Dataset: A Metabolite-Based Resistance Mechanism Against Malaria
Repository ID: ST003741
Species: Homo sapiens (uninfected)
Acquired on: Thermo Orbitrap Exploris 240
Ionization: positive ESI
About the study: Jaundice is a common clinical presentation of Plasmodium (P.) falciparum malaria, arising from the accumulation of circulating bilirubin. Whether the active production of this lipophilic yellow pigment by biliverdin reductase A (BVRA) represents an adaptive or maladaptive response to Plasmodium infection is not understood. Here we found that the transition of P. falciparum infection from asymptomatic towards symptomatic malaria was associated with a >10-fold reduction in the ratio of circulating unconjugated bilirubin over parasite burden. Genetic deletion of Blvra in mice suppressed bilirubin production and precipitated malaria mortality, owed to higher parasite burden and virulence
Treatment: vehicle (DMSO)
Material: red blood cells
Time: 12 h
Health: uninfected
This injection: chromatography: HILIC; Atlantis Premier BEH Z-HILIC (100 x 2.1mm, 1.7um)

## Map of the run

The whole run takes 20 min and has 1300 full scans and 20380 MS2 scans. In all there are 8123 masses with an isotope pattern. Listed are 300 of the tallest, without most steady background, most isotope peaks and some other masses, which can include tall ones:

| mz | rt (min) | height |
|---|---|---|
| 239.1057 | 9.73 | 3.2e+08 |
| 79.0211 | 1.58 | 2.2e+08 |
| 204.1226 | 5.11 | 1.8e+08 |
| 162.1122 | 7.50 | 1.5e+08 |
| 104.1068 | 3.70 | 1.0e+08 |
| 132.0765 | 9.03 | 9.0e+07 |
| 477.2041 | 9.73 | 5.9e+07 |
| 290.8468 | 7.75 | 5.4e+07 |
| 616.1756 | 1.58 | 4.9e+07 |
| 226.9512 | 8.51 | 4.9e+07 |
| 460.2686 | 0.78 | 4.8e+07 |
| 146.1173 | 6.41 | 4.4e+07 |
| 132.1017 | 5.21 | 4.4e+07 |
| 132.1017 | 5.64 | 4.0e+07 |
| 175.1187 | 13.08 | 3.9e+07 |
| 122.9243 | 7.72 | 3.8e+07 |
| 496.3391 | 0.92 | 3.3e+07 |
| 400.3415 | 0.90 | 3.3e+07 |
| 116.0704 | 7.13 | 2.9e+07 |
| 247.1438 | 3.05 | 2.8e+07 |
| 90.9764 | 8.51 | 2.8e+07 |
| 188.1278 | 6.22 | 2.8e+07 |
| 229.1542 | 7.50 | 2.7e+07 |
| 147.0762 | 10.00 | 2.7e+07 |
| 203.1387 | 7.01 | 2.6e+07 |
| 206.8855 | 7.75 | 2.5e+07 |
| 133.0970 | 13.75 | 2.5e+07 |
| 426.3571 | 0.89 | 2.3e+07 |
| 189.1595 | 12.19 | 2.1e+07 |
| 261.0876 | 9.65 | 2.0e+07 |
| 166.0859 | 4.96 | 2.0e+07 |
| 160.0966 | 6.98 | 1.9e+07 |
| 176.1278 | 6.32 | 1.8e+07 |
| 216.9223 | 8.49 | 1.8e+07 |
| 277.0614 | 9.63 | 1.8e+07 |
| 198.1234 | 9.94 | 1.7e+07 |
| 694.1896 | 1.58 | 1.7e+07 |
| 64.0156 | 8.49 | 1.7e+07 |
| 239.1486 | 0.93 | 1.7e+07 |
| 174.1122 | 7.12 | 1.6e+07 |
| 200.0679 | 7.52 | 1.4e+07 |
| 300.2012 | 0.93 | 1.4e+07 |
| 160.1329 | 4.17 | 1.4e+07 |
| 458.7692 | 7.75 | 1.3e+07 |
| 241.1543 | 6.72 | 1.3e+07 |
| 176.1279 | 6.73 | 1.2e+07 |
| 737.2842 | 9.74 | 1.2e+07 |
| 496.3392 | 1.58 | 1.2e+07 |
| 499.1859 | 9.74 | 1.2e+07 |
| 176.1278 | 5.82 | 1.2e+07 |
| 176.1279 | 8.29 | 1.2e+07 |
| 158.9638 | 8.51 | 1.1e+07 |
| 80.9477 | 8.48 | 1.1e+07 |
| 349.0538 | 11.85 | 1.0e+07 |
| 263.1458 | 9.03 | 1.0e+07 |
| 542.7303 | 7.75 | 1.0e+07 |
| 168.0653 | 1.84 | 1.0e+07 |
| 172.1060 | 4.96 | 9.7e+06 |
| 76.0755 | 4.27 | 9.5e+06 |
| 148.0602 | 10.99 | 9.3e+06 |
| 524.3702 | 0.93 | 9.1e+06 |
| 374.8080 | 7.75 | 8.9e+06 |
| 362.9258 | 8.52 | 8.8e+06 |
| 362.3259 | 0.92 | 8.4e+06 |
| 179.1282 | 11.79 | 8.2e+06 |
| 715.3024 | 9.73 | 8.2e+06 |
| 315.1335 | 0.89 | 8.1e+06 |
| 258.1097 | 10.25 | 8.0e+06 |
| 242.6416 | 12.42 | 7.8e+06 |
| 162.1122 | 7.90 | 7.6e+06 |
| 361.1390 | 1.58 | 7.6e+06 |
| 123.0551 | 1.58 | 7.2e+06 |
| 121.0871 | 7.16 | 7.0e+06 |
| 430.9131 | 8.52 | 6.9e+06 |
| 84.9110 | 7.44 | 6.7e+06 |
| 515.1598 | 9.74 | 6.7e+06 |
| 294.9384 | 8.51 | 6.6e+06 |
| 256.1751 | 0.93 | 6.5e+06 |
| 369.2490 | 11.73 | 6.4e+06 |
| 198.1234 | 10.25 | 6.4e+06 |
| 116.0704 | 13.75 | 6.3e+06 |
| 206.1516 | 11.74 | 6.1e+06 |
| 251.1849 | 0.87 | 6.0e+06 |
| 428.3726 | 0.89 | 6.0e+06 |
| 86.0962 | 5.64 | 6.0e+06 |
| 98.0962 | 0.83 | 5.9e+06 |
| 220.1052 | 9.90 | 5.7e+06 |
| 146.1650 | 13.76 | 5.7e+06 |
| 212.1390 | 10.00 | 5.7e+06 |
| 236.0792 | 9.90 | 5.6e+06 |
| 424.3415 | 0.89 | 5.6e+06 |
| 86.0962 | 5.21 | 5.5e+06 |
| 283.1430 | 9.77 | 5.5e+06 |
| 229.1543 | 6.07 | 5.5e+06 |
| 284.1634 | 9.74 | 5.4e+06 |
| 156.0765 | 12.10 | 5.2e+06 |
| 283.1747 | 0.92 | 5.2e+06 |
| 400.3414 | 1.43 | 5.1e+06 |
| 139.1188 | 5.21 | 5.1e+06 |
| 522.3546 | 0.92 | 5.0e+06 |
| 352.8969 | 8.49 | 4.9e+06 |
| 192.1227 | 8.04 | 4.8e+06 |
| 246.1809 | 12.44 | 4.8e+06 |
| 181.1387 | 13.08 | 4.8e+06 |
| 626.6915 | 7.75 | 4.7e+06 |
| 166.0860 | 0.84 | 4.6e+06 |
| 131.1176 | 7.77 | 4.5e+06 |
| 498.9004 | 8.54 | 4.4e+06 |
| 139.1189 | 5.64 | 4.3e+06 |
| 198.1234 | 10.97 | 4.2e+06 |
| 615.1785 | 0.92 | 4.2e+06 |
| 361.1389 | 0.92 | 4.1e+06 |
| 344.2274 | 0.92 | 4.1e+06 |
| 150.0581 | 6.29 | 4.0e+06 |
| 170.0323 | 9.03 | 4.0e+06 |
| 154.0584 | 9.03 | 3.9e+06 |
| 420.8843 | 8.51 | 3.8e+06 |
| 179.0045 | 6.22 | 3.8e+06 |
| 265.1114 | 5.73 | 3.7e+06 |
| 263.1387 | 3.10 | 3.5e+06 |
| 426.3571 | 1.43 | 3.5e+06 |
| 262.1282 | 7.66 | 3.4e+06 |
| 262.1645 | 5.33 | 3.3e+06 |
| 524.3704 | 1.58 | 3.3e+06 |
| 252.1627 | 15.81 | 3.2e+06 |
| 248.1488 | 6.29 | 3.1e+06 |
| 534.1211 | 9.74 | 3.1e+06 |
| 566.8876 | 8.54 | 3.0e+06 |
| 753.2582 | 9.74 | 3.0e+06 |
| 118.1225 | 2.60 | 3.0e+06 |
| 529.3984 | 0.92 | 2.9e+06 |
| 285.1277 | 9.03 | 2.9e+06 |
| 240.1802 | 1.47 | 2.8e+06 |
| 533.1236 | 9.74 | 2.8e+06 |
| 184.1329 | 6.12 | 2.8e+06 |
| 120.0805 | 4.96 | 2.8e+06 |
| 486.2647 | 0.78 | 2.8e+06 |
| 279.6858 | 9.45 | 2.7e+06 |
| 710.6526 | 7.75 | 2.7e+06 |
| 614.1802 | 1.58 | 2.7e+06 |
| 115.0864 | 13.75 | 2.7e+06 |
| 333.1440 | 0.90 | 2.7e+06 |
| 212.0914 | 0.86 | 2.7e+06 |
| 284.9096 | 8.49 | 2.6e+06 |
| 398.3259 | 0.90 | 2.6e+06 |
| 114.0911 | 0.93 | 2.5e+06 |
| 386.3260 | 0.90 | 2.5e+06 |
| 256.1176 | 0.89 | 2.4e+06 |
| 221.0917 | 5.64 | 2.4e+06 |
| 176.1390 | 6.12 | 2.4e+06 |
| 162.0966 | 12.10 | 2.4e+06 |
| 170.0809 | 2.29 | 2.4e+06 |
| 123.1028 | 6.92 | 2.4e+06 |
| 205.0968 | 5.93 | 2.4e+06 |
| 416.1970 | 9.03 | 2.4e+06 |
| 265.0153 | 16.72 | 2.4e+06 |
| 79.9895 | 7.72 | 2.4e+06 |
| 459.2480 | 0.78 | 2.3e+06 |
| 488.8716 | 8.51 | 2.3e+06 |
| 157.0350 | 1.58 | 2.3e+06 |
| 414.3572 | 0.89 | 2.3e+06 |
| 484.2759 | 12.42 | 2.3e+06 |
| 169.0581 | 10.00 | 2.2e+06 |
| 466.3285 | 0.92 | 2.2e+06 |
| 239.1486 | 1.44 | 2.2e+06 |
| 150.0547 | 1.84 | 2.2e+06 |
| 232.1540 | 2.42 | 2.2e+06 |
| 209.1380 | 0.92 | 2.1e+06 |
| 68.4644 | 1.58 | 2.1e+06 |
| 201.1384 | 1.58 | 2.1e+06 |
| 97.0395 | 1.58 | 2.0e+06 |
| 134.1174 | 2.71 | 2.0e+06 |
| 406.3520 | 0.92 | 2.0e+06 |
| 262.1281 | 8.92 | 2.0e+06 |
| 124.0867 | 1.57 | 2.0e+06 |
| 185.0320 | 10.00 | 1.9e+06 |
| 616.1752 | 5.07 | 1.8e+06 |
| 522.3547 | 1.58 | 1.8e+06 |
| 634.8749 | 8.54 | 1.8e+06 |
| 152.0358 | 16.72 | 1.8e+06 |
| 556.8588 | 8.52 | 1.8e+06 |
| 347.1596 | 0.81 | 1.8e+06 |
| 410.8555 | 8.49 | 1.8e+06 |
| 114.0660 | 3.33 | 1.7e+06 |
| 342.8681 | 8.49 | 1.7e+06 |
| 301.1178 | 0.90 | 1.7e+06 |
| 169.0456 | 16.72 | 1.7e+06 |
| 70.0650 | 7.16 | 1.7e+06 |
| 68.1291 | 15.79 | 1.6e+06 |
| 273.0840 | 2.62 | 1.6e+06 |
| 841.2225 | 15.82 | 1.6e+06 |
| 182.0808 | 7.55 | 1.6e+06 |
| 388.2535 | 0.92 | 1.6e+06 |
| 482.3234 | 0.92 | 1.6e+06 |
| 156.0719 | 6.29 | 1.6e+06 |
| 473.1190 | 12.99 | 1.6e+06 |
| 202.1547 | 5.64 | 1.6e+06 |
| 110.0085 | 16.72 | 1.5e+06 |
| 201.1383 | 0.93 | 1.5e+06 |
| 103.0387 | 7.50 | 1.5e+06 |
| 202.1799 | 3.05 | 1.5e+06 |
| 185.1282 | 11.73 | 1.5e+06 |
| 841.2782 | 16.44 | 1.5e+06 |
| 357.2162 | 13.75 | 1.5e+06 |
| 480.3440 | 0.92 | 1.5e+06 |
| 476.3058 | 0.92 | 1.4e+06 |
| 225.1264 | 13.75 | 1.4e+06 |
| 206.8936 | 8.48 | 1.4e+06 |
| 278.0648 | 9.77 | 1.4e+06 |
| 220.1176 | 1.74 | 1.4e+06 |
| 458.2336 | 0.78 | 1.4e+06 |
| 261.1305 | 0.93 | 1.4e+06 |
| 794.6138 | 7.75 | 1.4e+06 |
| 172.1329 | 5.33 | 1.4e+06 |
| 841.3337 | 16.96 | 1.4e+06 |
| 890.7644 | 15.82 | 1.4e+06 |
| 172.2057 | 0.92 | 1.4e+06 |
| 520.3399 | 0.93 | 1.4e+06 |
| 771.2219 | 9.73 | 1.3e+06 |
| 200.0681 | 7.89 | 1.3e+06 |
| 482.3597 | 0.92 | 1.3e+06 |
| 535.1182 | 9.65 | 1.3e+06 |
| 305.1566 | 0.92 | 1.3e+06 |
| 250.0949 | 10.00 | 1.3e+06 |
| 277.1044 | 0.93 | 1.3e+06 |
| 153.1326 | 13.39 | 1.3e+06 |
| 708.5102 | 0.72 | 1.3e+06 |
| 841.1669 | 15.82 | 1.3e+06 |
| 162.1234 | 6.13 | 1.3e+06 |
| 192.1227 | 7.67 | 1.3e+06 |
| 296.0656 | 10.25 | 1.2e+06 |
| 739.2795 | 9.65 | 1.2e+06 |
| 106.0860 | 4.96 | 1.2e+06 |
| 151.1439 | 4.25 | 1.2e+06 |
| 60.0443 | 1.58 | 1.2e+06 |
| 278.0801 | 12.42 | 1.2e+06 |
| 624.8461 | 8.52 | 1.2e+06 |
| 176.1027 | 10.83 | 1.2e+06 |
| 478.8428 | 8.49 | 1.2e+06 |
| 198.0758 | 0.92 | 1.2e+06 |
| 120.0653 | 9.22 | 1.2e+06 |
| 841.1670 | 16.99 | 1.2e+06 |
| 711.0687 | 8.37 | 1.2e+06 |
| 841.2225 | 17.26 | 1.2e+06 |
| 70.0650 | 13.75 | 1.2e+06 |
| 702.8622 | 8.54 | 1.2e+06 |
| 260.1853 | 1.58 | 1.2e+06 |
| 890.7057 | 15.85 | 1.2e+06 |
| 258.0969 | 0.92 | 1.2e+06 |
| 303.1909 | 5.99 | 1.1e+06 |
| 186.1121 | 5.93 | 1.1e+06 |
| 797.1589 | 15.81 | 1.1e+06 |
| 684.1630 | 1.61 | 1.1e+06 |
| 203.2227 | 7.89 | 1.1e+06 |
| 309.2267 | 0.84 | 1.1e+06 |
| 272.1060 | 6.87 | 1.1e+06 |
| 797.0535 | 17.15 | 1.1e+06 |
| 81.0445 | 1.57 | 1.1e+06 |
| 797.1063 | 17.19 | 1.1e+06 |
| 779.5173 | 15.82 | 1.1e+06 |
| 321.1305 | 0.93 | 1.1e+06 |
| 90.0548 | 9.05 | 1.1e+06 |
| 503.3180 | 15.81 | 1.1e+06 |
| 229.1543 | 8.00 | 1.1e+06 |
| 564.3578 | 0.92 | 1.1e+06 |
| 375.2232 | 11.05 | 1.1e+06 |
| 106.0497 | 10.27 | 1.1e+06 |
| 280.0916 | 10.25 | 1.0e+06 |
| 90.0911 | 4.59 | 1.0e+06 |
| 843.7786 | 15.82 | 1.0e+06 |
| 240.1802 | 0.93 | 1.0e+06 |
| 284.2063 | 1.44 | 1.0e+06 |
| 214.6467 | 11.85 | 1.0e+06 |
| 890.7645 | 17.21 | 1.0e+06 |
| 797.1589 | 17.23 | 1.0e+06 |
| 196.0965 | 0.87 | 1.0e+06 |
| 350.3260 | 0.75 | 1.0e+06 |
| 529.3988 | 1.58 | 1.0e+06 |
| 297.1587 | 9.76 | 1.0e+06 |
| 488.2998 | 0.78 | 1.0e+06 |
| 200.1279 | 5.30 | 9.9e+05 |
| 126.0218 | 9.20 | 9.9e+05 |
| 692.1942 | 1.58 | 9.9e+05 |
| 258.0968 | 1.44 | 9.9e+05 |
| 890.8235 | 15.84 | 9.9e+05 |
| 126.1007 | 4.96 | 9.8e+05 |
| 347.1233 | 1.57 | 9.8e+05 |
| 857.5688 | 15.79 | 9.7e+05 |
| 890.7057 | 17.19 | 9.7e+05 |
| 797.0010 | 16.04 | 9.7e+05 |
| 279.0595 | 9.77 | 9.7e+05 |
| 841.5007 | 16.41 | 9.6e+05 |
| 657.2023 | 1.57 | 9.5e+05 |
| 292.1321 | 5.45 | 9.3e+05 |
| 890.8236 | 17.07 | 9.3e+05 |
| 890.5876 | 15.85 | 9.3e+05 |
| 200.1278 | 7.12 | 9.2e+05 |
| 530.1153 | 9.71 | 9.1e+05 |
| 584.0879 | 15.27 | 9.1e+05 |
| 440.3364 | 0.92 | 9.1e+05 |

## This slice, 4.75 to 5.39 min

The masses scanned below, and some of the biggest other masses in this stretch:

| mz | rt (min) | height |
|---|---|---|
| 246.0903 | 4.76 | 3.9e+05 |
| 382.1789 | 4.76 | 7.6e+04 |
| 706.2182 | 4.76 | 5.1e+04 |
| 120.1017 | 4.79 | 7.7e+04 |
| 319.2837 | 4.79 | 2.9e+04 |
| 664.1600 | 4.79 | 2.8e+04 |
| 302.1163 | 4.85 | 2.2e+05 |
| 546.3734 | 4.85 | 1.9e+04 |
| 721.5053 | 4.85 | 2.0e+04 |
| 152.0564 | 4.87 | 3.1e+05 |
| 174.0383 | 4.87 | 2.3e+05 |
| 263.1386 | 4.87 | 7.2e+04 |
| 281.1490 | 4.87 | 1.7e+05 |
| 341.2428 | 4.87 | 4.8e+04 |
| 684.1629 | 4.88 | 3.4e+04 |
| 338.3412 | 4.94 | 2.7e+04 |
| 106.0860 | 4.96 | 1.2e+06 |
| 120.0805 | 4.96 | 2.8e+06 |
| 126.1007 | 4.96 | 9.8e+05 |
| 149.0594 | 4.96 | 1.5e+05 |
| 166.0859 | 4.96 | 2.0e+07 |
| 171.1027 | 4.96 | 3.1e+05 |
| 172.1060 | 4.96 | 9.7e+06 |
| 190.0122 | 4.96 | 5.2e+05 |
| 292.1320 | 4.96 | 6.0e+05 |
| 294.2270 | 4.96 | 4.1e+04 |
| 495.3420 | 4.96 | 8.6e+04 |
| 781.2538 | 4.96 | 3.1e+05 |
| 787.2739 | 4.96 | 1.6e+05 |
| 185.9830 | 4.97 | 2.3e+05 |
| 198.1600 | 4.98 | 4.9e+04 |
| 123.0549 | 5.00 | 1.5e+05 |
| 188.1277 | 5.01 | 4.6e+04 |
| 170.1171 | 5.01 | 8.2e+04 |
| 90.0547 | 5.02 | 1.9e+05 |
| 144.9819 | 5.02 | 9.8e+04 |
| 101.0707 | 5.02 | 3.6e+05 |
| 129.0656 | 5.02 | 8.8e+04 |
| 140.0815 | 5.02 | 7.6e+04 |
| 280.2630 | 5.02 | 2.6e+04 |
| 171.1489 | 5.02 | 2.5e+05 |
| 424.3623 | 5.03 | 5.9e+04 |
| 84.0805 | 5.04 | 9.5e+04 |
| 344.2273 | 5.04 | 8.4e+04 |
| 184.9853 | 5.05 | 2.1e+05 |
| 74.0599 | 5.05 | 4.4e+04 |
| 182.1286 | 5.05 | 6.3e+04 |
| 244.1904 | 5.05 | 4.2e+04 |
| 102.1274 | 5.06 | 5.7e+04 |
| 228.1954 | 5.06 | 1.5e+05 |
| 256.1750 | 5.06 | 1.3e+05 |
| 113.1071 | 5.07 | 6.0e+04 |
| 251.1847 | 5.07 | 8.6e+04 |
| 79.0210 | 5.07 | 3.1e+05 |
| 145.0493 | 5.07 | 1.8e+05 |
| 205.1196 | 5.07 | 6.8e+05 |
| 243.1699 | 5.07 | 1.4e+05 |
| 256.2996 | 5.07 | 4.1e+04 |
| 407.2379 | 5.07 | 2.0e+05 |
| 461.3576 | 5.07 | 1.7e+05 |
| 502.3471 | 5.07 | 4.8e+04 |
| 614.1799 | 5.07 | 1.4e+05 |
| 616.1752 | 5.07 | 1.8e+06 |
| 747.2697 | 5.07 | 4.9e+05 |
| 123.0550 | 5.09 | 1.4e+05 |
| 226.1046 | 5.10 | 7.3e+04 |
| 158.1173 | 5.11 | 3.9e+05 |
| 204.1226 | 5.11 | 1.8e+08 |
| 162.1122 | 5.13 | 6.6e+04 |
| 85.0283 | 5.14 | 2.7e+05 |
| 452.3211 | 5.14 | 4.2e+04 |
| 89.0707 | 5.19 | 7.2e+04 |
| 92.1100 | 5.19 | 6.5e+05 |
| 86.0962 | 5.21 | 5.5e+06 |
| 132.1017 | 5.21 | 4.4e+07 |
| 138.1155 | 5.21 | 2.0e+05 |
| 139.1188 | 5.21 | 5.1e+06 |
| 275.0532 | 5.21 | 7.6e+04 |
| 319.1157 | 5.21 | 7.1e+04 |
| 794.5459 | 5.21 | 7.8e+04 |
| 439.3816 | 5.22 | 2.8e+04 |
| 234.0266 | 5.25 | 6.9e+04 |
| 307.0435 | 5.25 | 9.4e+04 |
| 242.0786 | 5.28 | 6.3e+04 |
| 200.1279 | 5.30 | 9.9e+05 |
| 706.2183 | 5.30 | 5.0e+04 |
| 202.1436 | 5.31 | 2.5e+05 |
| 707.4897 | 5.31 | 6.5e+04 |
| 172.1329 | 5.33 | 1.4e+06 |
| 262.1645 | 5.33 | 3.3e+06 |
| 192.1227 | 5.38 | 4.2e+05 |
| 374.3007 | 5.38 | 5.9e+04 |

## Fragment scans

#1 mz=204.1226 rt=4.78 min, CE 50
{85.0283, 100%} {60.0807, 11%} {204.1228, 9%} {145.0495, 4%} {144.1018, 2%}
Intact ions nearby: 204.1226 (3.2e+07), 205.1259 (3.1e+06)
Neutral formula C9H17NO4 ([M+H]+); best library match Acetylcarnitine, SMILES CC(=O)OC(CC(=O)[O-])C[N+](C)(C)C.
Peaks:
  204.1228 C9H18NO4+ (precursor)
  145.0495 C6H9O4+
  144.1018 C7H14NO2+
  85.0283 C4H5O2+ acylcarnitine marker
  60.0807 C3H10N+ protonated trimethylamine

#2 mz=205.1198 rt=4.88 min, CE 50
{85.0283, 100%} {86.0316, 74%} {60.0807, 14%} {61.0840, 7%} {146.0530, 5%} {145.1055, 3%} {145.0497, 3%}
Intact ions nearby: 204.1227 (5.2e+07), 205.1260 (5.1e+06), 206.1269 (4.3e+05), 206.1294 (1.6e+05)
Unassigned. The spectrum may be mixed.

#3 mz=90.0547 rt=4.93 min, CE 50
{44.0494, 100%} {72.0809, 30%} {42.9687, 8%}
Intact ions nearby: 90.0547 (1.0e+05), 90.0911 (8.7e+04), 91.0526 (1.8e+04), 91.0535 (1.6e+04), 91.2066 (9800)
Likely formula C3H7NO2 ([M+H]+, ion C3H8NO2+).
Peaks:
  44.0494 C2H6N+
Structure candidates for C3H7NO2 [M+H]+, most likely first:
  Alanine, CC(N)C(=O)O, p=0.14
  Sarcosine, CNCC(=O)O, p=0.03
  something else, p=0.83

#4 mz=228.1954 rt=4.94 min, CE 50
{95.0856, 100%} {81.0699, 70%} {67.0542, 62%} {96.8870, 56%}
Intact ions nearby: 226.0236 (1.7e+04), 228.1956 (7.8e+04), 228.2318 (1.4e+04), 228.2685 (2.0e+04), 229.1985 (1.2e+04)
Ion formula C13H26NO2+; adduct and structure open.
Peaks:
  95.0856 C7H11+
  81.0699 C6H9+
  67.0542 C5H7+

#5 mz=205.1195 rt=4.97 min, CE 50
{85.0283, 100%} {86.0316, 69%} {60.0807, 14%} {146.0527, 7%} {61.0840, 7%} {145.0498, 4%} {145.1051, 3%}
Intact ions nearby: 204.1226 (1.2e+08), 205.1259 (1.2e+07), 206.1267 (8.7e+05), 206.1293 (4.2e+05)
Unassigned. The spectrum may be mixed.

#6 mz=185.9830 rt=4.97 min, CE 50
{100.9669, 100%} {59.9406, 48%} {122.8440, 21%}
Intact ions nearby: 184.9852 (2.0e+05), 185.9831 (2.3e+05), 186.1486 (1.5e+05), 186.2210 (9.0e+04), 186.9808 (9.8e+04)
Reads as inorganic or metal-containing ion. This scan alone may not settle the call. The spectrum may be mixed.

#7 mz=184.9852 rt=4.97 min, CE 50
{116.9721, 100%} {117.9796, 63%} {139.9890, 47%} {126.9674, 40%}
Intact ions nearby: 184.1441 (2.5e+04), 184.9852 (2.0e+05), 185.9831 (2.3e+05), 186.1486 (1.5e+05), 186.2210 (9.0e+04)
Reads as inorganic or metal-containing ion.

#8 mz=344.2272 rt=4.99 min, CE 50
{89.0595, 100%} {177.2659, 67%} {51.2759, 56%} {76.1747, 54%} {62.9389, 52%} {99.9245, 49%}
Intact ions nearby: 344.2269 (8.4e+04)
Tentatively heptaethylene glycol, OCCOCCOCCOCCOCCOCCOCCO (C14H30O8, [M+NH4]+). Some main peaks are unassigned, so the spectrum may be mixed.

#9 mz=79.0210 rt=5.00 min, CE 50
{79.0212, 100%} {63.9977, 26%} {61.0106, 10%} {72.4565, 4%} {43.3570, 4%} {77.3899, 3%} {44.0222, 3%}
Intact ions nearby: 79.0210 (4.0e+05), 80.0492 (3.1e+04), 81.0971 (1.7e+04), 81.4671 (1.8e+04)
Ion formula probably C2H7OS+.
Peaks:
  79.0212 C2H7OS+ (precursor)
  61.0106 C2H5S+
Structure candidates for C2H6OS [M+H]+, most likely first:
  Dimethyl sulfoxide, C[S+](C)[O-], p=0.37
  something else, p=0.63

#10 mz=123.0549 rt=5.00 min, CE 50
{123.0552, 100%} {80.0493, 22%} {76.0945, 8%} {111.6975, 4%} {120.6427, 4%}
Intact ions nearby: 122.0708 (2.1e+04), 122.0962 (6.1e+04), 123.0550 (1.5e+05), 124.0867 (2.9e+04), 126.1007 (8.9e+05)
Likely formula C6H6N2O ([M+H]+, ion C6H7N2O+). This scan alone may not settle the call.
Peaks:
  123.0552 C6H7N2O+ (precursor)
  80.0493 C5H6N+
Structure candidates for C6H6N2O [M+H]+, most likely first:
  Nicotinamide, NC(=O)c1cccnc1, p=0.39
  4H-pyrrolo[1,2-e][1,2,5]oxadiazine, C1=NOc2cccn2C1, p=0.09
  Isonicotinamide, NC(=O)c1ccncc1, p=0.08
  something else, p=0.44

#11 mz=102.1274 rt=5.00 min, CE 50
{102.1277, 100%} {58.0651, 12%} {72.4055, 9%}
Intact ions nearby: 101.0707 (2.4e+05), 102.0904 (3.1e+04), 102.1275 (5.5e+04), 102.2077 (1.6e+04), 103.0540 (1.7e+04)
Likely formula C6H15N ([M+H]+, ion C6H16N+). This scan alone may not settle the call. The spectrum may be mixed.
Peaks:
  102.1277 C6H16N+ (precursor)
  58.0651 C3H8N+
Structure candidates for C6H15N [M+H]+, most likely first:
  Triethylamine, CCN(CC)CC, p=0.37
  hexylamine, CCCCCCN, p=0.23
  1,3-Dimethylbutylamine, CC(C)CC(C)N, p=0.04
  something else, p=0.36

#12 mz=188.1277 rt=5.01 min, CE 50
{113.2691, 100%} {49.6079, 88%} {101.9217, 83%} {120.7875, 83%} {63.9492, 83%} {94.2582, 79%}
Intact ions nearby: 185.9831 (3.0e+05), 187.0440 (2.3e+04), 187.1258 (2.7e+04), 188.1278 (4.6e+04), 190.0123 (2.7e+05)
Ion formula C9H18NO3+; adduct and structure open. This scan alone may not settle the call. Some main peaks are unassigned, so the spectrum may be mixed.

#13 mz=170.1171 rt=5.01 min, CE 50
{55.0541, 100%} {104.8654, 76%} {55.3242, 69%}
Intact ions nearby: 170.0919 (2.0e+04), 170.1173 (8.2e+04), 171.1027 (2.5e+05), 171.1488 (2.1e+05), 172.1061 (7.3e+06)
Ion formula C9H16NO2+; adduct and structure open. Some main peaks are unassigned, so the spectrum may be mixed.

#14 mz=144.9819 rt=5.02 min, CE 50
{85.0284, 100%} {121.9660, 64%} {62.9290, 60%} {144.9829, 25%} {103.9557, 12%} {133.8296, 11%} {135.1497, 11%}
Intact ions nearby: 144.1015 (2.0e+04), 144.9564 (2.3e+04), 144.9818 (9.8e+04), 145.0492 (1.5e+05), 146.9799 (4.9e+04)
Reads as inorganic or metal-containing ion. The spectrum may be mixed.

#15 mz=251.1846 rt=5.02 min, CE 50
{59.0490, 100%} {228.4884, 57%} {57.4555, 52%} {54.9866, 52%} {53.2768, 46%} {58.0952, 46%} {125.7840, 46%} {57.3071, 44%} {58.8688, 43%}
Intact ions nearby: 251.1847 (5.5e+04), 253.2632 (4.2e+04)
Ion formula probably C12H27O5+. This scan alone may not settle the call. Some main peaks are unassigned, so the spectrum may be mixed.

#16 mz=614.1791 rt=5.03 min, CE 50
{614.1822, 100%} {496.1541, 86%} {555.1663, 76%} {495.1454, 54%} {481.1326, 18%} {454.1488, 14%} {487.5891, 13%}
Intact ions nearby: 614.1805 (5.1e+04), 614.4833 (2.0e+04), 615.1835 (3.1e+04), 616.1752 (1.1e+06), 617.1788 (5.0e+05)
Formula candidates: C29H32N3O10S+ 0.19.

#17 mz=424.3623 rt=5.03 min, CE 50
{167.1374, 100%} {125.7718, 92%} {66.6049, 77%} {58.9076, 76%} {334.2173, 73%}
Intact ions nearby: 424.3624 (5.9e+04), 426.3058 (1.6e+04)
Ion formula probably C22H50NO6+. This scan alone may not settle the call. Some main peaks are unassigned, so the spectrum may be mixed.

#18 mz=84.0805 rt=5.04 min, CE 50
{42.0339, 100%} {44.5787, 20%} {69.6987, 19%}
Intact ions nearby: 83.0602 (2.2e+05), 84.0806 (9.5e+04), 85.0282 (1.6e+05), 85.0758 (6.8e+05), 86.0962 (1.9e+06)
Ion formula C5H10N+; adduct and structure open. This scan alone may not settle the call.
Peaks:
  42.0339 C2H4N+

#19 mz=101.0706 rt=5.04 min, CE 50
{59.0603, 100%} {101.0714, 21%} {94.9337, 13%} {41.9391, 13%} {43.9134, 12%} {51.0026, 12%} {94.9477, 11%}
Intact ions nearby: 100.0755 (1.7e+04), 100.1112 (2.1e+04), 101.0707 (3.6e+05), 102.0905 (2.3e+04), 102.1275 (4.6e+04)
Ion formula probably C4H9N2O+.
Peaks:
  101.0714 C4H9N2O+ (precursor)
  59.0603 C2H7N2+

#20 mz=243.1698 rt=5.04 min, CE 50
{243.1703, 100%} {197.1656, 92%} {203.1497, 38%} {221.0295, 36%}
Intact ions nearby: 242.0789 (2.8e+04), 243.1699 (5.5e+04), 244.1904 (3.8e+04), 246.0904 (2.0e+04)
Ion formula probably C12H23N2O3+.
Peaks:
  243.1703 C12H23N2O3+ (precursor)
  197.1656 C11H21N2O+

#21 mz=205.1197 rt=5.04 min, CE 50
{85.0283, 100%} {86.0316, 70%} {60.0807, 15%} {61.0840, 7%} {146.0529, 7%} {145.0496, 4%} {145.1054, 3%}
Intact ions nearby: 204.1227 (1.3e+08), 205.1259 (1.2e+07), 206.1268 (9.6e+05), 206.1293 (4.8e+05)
Not annotated. The spectrum may be mixed.

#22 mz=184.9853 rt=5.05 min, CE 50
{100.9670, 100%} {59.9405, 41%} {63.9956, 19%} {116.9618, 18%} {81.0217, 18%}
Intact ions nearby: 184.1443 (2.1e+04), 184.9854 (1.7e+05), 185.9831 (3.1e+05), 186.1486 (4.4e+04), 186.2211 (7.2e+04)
Reads as inorganic or metal-containing ion.

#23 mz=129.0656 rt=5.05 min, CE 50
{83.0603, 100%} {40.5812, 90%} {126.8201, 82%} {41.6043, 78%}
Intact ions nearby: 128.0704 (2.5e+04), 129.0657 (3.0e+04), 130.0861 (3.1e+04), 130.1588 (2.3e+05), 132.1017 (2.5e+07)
Ion formula probably C5H9N2O2+. May be an in-source fragment. Some main peaks are unassigned, so the spectrum may be mixed.

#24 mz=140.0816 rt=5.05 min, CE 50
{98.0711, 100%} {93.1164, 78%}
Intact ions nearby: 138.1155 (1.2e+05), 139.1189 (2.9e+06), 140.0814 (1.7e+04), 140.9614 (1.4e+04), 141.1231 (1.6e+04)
Likely formula C6H9N3O ([M+H]+, ion C6H10N3O+). This scan alone may not settle the call.
Peaks:
  98.0711 C4H8N3+

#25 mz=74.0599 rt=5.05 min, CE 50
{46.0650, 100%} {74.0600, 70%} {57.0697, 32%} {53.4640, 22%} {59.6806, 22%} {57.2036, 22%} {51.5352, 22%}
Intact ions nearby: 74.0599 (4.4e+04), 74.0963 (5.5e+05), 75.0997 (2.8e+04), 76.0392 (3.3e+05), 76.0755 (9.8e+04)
Likely formula C3H7NO ([M+H]+, ion C3H8NO+). The spectrum may be mixed.

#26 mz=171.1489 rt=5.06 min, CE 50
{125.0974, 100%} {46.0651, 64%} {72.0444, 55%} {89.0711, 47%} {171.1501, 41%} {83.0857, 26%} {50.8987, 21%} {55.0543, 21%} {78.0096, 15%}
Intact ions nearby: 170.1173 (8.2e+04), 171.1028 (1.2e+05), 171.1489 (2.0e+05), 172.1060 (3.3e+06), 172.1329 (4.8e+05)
Likely formula C9H18N2O ([M+H]+, ion C9H19N2O+).
Peaks:
  171.1501 C9H19N2O+ (precursor)
  89.0711 C3H9N2O+
  83.0857 C6H11+
  72.0444 C3H6NO+
  55.0543 C4H7+
  46.0651 C2H8N+
Structure candidates for C9H18N2O [M+H]+, most likely first:
  3-Cyclohexyl-1,1-dimethylurea, CN(C)C(=O)NC1CCCCC1, p=0.34
  something else, p=0.66

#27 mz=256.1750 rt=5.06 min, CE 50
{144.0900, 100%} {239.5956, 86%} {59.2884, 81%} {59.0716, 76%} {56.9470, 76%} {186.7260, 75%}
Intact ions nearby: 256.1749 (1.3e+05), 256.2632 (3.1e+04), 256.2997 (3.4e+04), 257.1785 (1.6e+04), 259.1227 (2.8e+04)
Ion formula probably C10H26NO6+. This ion alone may not settle the call. Some main peaks are unassigned, so the spectrum may be mixed.

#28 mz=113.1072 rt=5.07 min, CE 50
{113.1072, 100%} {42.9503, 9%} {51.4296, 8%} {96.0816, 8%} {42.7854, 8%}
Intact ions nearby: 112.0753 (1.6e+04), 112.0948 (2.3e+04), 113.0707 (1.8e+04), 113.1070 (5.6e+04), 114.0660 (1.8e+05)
Ion formula C6H13N2+; adduct and structure open. This scan alone may not settle the call.

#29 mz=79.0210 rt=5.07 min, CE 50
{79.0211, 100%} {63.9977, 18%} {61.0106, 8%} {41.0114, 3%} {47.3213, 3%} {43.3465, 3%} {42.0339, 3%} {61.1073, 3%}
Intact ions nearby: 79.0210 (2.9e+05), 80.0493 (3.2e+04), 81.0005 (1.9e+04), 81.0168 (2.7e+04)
[M+H]+ of C2H6OS, probably Dimethyl sulfoxide, C[S+](C)[O-].
Peaks:
  79.0211 C2H7OS+ (precursor)
  61.0106 C2H5S+
Structure candidates for C2H6OS [M+H]+, most likely first:
  Dimethyl sulfoxide, C[S+](C)[O-], p=0.88
  something else, p=0.12

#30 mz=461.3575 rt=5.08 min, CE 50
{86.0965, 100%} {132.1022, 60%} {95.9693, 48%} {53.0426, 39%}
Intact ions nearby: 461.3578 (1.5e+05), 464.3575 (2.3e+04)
Ion formula probably C24H49N2O6+.
Peaks:
  132.1022 C6H14NO2+
  86.0965 C5H12N+

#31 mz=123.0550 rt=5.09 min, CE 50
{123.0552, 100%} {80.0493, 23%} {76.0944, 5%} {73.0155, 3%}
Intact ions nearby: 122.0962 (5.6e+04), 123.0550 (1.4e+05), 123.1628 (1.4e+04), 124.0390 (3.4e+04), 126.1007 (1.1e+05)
Likely formula C6H6N2O ([M+H]+, ion C6H7N2O+).
Peaks:
  123.0552 C6H7N2O+ (precursor)
  80.0493 C5H6N+
Structure candidates for C6H6N2O [M+H]+, most likely first:
  Nicotinamide, NC(=O)c1cccnc1, p=0.43
  Isonicotinamide, NC(=O)c1ccncc1, p=0.09
  4H-pyrrolo[1,2-e][1,2,5]oxadiazine, C1=NOc2cccn2C1, p=0.04
  something else, p=0.44

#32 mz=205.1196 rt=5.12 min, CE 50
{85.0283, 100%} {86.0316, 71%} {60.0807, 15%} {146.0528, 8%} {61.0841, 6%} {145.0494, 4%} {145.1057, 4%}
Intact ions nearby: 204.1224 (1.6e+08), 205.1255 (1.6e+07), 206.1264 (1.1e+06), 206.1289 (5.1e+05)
Unassigned. The spectrum may be mixed.

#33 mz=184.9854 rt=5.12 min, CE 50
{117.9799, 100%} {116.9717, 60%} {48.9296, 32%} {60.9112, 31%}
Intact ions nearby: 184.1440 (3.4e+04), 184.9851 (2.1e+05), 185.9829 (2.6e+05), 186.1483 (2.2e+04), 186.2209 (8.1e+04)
Reads as inorganic or metal-containing ion.

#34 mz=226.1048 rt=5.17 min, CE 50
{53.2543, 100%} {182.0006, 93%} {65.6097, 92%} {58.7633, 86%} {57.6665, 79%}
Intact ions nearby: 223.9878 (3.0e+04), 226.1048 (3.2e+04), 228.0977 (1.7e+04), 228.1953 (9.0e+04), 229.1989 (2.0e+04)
This mass peaks at the same time as that of scan 1, and together they fit one molecule, C9H17NO4, as [M+H]+ there and [M+Na]+ here. The ion is then C9H17NNaO4+.

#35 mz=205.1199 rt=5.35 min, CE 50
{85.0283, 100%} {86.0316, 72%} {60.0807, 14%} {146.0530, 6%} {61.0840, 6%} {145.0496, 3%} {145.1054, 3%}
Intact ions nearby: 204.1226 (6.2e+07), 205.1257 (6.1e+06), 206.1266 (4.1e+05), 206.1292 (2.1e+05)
Unassigned. The spectrum may be mixed.

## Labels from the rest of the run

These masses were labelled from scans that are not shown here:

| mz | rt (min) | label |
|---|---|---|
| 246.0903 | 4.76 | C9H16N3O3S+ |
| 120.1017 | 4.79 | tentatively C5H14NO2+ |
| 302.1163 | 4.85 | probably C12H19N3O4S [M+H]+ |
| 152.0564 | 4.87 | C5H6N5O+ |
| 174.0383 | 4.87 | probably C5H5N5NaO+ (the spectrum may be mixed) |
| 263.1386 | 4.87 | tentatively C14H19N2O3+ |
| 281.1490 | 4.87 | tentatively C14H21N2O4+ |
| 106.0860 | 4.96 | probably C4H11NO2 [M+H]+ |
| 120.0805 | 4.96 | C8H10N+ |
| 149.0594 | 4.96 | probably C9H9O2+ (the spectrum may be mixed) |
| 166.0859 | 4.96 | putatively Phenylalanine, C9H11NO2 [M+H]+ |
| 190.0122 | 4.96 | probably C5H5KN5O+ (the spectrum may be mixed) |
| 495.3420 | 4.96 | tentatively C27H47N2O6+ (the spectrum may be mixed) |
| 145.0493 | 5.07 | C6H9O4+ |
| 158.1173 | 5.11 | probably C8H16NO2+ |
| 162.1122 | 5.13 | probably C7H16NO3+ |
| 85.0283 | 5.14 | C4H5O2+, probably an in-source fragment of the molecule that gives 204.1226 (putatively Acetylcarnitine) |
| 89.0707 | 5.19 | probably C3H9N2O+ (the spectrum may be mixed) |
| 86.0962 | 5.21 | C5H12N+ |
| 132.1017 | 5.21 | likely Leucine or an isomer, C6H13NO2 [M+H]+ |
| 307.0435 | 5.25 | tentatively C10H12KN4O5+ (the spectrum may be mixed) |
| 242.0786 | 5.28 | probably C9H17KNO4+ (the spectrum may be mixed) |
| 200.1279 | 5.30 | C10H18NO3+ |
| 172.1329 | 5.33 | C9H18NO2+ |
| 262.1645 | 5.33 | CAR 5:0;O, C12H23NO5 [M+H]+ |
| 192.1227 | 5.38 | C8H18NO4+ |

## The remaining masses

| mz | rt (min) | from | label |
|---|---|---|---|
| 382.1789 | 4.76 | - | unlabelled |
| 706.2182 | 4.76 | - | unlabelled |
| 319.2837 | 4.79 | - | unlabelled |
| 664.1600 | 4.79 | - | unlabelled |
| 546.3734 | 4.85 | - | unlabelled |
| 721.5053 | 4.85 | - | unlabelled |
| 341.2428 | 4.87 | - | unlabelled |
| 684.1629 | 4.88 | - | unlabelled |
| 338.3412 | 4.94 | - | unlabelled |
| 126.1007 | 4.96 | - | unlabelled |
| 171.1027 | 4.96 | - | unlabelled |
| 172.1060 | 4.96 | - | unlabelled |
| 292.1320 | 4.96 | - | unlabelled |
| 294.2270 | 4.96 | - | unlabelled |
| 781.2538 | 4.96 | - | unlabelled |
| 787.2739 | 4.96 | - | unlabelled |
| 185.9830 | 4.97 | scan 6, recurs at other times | probably an inorganic or metal-containing ion (perhaps background, or a peak's tail) |
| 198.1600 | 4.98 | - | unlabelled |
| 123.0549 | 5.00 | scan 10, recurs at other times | probably C6H6N2O [M+H]+ (perhaps background, or a peak's tail) |
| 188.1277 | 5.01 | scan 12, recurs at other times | probably C9H18NO3+ (the spectrum may be mixed) (perhaps background, or a peak's tail) |
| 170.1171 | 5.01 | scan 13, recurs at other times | probably C9H16NO2+ (the spectrum may be mixed) (perhaps background, or a peak's tail) |
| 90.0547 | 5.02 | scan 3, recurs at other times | probably C3H7NO2 [M+H]+ (perhaps background, or a peak's tail) |
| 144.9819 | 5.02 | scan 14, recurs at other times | probably an inorganic or metal-containing ion (perhaps background, or a peak's tail) |
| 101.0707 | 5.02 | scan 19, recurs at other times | tentatively C4H9N2O+ (perhaps background, or a peak's tail) |
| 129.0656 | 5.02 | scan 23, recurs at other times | tentatively C5H9N2O2+ (the spectrum may be mixed) (perhaps background, or a peak's tail) |
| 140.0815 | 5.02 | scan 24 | probably C6H9N3O [M+H]+ |
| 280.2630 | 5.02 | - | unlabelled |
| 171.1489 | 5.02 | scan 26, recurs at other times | probably C9H18N2O [M+H]+ (perhaps background, or a peak's tail) |
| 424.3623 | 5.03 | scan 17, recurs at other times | tentatively C22H50NO6+ (the spectrum may be mixed) (perhaps background, or a peak's tail) |
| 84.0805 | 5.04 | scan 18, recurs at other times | probably C5H10N+ (perhaps background, or a peak's tail) |
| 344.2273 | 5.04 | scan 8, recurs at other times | tentatively heptaethylene glycol, C14H30O8 [M+NH4]+ (the spectrum may be mixed), usually a lab contaminant (perhaps background, or a peak's tail) |
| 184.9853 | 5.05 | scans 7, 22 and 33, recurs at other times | probably an inorganic or metal-containing ion (perhaps background, or a peak's tail) |
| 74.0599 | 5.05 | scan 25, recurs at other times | probably C3H7NO [M+H]+ (the spectrum may be mixed) (perhaps background, or a peak's tail) |
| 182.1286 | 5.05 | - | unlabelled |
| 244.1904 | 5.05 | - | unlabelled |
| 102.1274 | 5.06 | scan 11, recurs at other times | probably C6H15N [M+H]+ (the spectrum may be mixed) (perhaps background, or a peak's tail) |
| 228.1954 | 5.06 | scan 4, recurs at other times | C13H26NO2+ (perhaps background, or a peak's tail) |
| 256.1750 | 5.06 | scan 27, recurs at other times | tentatively C10H26NO6+ (the spectrum may be mixed) (perhaps background, or a peak's tail) |
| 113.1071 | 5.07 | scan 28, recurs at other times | probably C6H13N2+ (perhaps background, or a peak's tail) |
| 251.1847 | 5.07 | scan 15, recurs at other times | tentatively C12H27O5+ (the spectrum may be mixed) (perhaps background, or a peak's tail) |
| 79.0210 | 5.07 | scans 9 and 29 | likely Dimethyl sulfoxide, C2H6OS [M+H]+, usually a lab contaminant |
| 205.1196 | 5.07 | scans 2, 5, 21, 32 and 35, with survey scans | probably an isotope peak of 204.1226 |
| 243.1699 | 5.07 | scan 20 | tentatively C12H23N2O3+ |
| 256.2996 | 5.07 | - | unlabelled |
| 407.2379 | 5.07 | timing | probably [2M+H]+ of the molecule that gives 204.1226 (putatively Acetylcarnitine) |
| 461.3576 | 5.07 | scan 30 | tentatively C24H49N2O6+ |
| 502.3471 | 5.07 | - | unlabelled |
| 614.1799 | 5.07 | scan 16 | unlabelled |
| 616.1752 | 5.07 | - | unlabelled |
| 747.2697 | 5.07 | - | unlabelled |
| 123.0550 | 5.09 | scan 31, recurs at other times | probably C6H6N2O [M+H]+ (perhaps background, or a peak's tail) |
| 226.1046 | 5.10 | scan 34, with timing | probably [M+Na]+ of the molecule that gives 204.1226 (putatively Acetylcarnitine) |
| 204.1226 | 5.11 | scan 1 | putatively Acetylcarnitine, C9H17NO4 [M+H]+ |
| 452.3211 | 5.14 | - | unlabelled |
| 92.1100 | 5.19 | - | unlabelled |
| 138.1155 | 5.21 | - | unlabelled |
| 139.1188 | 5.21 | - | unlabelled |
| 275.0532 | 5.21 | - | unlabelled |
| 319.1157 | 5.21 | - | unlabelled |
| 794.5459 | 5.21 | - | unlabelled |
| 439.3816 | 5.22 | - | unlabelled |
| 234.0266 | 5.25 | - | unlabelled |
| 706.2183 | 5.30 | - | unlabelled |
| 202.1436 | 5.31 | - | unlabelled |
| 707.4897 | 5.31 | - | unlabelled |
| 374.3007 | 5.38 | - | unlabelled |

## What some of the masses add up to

- At 5.11 min, 4 masses probably come from one molecule, putatively Acetylcarnitine (C9H17NO4): 204.1226 [M+H]+, 226.1046 [M+Na]+, 407.2379 [2M+H]+ and 85.0283 fragment.